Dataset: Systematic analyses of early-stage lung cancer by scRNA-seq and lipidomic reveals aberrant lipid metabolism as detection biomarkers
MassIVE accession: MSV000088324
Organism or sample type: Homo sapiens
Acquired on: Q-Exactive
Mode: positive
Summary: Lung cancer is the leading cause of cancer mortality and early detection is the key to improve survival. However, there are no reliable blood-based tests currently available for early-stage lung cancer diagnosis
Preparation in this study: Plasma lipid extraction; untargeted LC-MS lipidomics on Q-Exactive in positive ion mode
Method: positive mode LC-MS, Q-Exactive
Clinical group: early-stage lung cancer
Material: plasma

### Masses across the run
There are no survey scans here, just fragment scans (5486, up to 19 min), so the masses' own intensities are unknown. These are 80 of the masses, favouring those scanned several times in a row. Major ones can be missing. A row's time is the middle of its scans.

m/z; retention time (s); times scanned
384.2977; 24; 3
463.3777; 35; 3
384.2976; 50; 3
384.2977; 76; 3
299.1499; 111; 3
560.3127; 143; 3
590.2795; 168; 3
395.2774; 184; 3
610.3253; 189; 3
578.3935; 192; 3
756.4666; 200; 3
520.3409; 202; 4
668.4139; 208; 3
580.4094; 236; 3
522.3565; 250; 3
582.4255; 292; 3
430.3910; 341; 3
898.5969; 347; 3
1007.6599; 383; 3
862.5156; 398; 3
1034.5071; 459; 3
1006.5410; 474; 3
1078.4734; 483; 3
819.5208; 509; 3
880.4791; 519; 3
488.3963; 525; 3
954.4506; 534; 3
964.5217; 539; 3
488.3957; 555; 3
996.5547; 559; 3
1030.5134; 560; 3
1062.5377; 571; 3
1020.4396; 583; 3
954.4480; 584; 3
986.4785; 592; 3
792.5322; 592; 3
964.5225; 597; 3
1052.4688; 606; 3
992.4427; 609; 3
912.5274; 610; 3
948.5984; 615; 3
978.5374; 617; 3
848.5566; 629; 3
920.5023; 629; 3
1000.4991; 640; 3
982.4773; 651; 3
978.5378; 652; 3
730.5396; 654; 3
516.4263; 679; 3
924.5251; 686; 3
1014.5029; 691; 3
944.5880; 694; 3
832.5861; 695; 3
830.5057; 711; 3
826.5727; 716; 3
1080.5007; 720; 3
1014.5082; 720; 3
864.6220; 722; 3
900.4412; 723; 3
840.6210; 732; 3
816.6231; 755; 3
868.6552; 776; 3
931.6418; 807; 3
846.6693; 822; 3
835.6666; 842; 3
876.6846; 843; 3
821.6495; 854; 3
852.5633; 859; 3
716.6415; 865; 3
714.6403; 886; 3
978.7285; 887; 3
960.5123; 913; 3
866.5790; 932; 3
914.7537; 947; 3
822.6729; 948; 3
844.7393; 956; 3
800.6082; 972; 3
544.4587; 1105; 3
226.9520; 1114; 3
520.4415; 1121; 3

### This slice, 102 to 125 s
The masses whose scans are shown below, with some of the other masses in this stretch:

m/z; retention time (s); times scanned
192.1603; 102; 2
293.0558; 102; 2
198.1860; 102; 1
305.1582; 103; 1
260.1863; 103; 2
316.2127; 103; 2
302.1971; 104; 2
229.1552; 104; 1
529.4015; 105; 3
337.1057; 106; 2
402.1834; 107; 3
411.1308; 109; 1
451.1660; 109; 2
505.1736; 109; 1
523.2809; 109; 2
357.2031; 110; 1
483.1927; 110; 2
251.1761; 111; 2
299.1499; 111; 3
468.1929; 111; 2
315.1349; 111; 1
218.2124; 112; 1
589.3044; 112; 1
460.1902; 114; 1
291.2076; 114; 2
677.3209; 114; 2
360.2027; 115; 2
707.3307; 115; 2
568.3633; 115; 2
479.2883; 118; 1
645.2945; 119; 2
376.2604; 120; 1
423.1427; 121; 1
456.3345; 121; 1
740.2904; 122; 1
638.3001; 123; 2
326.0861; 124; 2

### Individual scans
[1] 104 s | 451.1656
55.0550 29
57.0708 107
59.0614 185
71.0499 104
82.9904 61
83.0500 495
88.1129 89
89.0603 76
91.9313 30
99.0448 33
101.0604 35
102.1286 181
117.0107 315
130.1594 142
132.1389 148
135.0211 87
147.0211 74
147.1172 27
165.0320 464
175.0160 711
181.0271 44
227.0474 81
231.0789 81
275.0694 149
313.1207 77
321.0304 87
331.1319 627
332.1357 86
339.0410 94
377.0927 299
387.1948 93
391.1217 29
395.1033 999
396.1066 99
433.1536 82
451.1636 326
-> Ion formula probably C19H33O8P2+. Estimated probability 0.61.
Peak formulas, by exact mass: 451.1636 = C19H33O8P2+ (precursor); 395.1033 = C15H25O8P2+; 377.0927 = C15H23O7P2+; 339.0410 = C11H17O8P2+; 321.0304 = C11H15O7P2+; 313.1207 = C15H22O5P+; 231.0789 = C10H16O4P+; 227.0474 = C10H12O4P+; 181.0271 = C5H10O5P+; 175.0160 = C6H8O4P+; 165.0320 = C5H10O4P+; 147.0211 = C5H8O3P+; 135.0211 = C4H8O3P+; 89.0603 = C4H9O2+; 83.0500 = C5H7O+; 82.9904 = H4O3P+; 71.0499 = C4H7O+; 57.0708 = C4H9+

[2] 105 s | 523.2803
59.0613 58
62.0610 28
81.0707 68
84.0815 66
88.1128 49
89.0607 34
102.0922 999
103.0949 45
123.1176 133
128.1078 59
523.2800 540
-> By mass alone: 123.1176 C9H15+, 84.0815 C5H10N+, 81.0707 C6H9+, 59.0613 C2H7N2+.

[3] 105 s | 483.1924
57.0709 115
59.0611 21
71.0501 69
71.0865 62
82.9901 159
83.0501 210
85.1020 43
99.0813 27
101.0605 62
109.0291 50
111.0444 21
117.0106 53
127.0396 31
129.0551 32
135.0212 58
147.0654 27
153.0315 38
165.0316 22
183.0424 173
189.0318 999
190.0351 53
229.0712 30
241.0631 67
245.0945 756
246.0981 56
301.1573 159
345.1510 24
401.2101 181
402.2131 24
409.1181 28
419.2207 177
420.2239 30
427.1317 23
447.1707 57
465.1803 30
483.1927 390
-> Reads as metal adduct ion. Estimated probability 0.58.

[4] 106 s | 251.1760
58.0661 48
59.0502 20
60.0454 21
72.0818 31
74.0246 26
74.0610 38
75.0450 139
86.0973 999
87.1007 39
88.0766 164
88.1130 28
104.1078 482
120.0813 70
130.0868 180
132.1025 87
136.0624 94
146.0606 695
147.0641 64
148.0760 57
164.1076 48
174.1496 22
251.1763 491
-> Likely formula C14H22N2O2 ([M+H]+, ion C14H23N2O2+). Estimated probability 0.79.
Peak formulas, by exact mass: 251.1763 = C14H23N2O2+ (precursor); 164.1076 = C10H14NO+; 148.0760 = C9H10NO+; 132.1025 = C6H14NO2+; 130.0868 = C6H12NO2+; 120.0813 = C8H10N+; 104.1078 = C5H14NO+; 88.0766 = C4H10NO+; 86.0973 = C5H12N+; 75.0450 = C3H7O2+; 58.0661 = C3H8N+
Ranked candidates for C14H22N2O2 [M+H]+: Lidocaine-N-Oxide, CC[N+]([O-])(CC)CC(=O)Nc1c(C)cccc1C, p=31%; not listed, p=69%

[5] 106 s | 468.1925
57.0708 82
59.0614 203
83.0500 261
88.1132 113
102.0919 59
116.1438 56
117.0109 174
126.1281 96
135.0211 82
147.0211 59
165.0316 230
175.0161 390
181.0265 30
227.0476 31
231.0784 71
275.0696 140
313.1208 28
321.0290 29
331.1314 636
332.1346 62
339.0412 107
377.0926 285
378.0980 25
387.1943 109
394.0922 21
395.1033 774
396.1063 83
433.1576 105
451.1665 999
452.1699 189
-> Precursor loses NH3 to 451.1665, H2O + NH3 to 433.1576. By mass alone: 126.1281 C8H16N+, 116.1438 C7H18N+, 88.1132 C5H14N+, 59.0614 C2H7N2+, 57.0708 C4H9+. Candidate ion formulas, none certain: C20H30N5O6S+ 0.25.

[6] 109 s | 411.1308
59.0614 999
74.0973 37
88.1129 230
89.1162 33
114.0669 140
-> By mass alone: 88.1129 C5H14N+, 59.0614 C2H7N2+. Candidate ion formulas, none certain: C20H19N4O6+ 0.20.

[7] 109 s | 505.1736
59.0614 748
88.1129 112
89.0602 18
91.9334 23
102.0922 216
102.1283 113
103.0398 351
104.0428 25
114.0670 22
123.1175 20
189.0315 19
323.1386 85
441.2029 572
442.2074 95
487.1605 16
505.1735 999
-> By mass alone: 103.0398 C4H7O3+, 102.1283 C6H16N+, 88.1129 C5H14N+, 59.0614 C2H7N2+.

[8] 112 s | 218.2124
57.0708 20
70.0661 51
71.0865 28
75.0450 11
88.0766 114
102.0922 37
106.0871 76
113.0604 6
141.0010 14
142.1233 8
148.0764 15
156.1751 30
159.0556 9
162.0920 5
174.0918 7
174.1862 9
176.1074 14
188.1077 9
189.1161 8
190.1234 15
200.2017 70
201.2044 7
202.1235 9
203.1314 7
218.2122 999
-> Likely formula C12H27NO2 ([M+H]+, ion C12H28NO2+). Estimated probability 0.90. Class: Organonitrogen compounds.
Peak formulas, by exact mass: 218.2122 = C12H28NO2+ (precursor); 200.2017 = C12H26NO+; 174.1862 = C10H24NO+; 156.1751 = C10H22N+; 106.0871 = C4H12NO2+; 102.0922 = C5H12NO+; 88.0766 = C4H10NO+; 75.0450 = C3H7O2+; 71.0865 = C5H11+; 70.0661 = C4H8N+; 57.0708 = C4H9+
Ranked candidates for C12H27NO2 [M+H]+: 2-[2-hydroxyethyl(octyl)amino]ethanol, CCCCCCCCN(CCO)CCO, p=44%; not listed, p=56%

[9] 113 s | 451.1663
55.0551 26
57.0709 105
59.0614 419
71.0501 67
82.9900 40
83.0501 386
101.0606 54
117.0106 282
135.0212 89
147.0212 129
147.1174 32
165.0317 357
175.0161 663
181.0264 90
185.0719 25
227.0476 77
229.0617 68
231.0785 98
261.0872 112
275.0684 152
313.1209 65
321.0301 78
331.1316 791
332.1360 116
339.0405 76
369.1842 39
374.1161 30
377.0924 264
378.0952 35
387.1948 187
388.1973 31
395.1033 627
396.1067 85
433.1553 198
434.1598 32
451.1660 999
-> Ion formula probably C19H33O8P2+. Estimated probability 0.61.
Peak formulas, by exact mass: 451.1660 = C19H33O8P2+ (precursor); 433.1553 = C19H31O7P2+; 395.1033 = C15H25O8P2+; 377.0924 = C15H23O7P2+; 369.1842 = C19H30O5P+; 339.0405 = C11H17O8P2+; 321.0301 = C11H15O7P2+; 313.1209 = C15H22O5P+; 231.0785 = C10H16O4P+; 227.0476 = C10H12O4P+; 181.0264 = C5H10O5P+; 175.0161 = C6H8O4P+; 165.0317 = C5H10O4P+; 147.1174 = C11H15+; 147.0212 = C5H8O3P+; 135.0212 = C4H8O3P+; 101.0606 = C5H9O2+; 83.0501 = C5H7O+; 82.9900 = H4O3P+; 71.0501 = C4H7O+; 57.0709 = C4H9+

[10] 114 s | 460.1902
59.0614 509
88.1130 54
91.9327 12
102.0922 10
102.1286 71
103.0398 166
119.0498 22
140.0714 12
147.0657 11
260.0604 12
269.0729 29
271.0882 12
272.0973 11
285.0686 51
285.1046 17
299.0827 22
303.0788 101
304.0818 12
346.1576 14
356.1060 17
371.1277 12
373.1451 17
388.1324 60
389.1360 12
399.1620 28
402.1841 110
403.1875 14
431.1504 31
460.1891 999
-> By mass alone: 103.0398 C4H7O3+, 102.1286 C6H16N+, 88.1130 C5H14N+, 59.0614 C2H7N2+.

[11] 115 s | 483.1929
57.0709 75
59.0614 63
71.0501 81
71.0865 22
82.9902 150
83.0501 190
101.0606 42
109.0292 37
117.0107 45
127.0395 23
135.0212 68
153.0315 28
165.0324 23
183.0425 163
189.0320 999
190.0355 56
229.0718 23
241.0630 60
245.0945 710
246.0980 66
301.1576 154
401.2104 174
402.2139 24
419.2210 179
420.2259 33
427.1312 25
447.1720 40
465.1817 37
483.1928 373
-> Reads as metal adduct ion. Estimated probability 0.58.

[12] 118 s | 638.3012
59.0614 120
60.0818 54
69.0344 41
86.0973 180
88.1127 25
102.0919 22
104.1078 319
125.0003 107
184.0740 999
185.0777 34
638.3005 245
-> By mass alone: 104.1078 C5H14NO+, 86.0973 C5H12N+, 60.0818 C3H10N+, 59.0614 C2H7N2+.

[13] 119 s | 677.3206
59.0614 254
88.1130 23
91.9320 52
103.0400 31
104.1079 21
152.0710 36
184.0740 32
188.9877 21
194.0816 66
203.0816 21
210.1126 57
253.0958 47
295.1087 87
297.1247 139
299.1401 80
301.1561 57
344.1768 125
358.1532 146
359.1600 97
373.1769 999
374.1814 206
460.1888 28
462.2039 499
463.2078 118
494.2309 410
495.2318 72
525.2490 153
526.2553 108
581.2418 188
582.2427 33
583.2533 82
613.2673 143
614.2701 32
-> Ion formula probably C36H45N4O9+. Estimated probability 0.74.
Peak formulas, by exact mass: 613.2673 = C34H37N4O7+; 581.2418 = C33H33N4O6+; 525.2490 = C30H37O8+; 494.2309 = C27H32N3O6+; 462.2039 = C26H28N3O5+; 359.1600 = C14H23N4O7+; 358.1532 = C16H24NO8+; 344.1768 = C22H22N3O+; 301.1561 = C17H21N2O3+; 299.1401 = C17H19N2O3+; 297.1247 = C17H17N2O3+; 295.1087 = C17H15N2O3+; 253.0958 = C10H13N4O4+; 194.0816 = C10H12NO3+; 59.0614 = C2H7N2+

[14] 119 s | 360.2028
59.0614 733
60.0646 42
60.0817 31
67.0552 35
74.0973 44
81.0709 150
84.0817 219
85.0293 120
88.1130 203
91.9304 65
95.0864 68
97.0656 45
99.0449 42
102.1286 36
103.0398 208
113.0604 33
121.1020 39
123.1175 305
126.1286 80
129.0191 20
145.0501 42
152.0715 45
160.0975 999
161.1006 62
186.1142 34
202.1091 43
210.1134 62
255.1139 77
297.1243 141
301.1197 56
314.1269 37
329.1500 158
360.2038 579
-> Ion formula probably C17H30NO7+. This spectrum alone may not be enough to confirm it. Estimated probability 0.61.
Peak formulas, by exact mass: 360.2038 = C17H30NO7+ (precursor); 210.1134 = C11H16NO3+; 202.1091 = C9H16NO4+; 160.0975 = C7H14NO3+; 152.0715 = C8H10NO2+; 145.0501 = C6H9O4+; 126.1286 = C8H16N+; 123.1175 = C9H15+; 103.0398 = C4H7O3+; 99.0449 = C5H7O2+; 97.0656 = C6H9O+; 95.0864 = C7H11+; 88.1130 = C5H14N+; 85.0293 = C4H5O2+; 84.0817 = C5H10N+; 81.0709 = C6H9+; 74.0973 = C4H12N+

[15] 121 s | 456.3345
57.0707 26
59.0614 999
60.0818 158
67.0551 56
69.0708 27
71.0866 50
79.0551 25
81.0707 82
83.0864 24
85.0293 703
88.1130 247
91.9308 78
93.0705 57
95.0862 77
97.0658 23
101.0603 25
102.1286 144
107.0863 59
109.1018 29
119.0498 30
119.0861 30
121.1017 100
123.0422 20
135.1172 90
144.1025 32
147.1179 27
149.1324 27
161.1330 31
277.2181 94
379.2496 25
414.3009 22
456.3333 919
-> Fragments are those of a acylcarnitine. Mass fits CAR 18:2;O2, C25H45NO6, as [M+H]+.
Peak formulas, by exact mass: 456.3333 = C25H46NO6+ (precursor); 277.2181 = C18H29O2+; 135.1172 = C10H15+; 121.1017 = C9H13+; 107.0863 = C8H11+; 102.1286 = C6H16N+; 95.0862 = C7H11+; 93.0705 = C7H9+; 88.1130 = C5H14N+; 85.0293 = C4H5O2+; 81.0707 = C6H9+; 71.0866 = C5H11+; 67.0551 = C5H7+; 60.0818 = C3H10N+

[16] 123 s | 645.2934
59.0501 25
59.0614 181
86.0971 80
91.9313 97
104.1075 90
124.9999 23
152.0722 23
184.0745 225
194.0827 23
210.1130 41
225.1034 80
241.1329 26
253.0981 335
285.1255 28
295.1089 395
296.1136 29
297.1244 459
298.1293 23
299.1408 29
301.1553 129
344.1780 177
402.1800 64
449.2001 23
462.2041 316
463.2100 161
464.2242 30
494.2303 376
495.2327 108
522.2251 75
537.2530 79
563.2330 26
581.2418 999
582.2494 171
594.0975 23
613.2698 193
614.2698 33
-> Likely formula C35H40N4O8 ([M+H]+, ion C35H41N4O8+). Estimated probability 0.76.
Peak formulas, by exact mass: 613.2698 = C34H37N4O7+; 581.2418 = C33H33N4O6+; 522.2251 = C28H32N3O7+; 494.2303 = C27H32N3O6+; 463.2100 = C23H31N2O8+; 462.2041 = C26H28N3O5+; 344.1780 = C22H22N3O+; 301.1553 = C17H21N2O3+; 297.1244 = C17H17N2O3+; 295.1089 = C17H15N2O3+; 253.0981 = C15H13N2O2+; 225.1034 = C14H13N2O+; 210.1130 = C11H16NO3+; 104.1075 = C5H14NO+; 86.0971 = C5H12N+; 59.0614 = C2H7N2+
Ranked candidates for C35H40N4O8 [M+H]+: C=CC1=C(C)C(=C(OC)c2[nH]c(C(OC)c3[nH]c(C=C4NC(=O)C(C)=C4C=C)c(C)c3CCC(=O)O)c(CCC(=O)O)c2C)NC1=O, p=19%; not listed, p=81%

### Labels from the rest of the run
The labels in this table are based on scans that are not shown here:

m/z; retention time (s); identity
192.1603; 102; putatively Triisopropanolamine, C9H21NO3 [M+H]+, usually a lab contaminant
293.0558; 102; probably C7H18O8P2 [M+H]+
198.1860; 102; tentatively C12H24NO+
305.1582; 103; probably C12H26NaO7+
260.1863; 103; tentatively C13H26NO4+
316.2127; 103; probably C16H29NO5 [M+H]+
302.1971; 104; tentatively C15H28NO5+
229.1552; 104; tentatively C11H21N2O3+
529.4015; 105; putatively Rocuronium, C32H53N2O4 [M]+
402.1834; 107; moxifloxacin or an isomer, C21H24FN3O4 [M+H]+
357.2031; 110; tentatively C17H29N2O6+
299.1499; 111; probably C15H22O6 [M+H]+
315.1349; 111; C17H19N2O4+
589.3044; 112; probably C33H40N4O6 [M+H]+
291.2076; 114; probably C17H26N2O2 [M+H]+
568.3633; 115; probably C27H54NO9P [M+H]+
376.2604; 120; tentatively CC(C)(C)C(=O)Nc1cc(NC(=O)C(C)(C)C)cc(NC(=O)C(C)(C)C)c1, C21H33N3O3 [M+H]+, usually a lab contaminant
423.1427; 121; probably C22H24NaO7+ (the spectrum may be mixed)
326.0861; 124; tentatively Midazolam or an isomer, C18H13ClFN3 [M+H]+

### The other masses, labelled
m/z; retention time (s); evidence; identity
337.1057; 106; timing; probably [M+K]+ of the molecule that gives 299.1499 (C15H22O6)
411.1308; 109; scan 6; unassigned
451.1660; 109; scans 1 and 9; tentatively C19H33O8P2+
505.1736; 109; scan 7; unassigned
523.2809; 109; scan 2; unassigned
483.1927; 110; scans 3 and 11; probably a metal adduct ion
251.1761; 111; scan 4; probably C14H22N2O2 [M+H]+
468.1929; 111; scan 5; unassigned
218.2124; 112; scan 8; probably C12H27NO2 [M+H]+
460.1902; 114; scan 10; unassigned
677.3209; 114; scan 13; tentatively C36H45N4O9+
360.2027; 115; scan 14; tentatively C17H30NO7+
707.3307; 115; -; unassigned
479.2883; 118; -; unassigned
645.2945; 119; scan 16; probably C35H40N4O8 [M+H]+
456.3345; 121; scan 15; CAR 18:2;O2, C25H45NO6 [M+H]+
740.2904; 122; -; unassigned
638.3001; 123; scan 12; unassigned

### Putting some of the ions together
- At 111 s, 2 masses probably come from one molecule, C15H22O6: 299.1499 [M+H]+ and 337.1057 [M+K]+.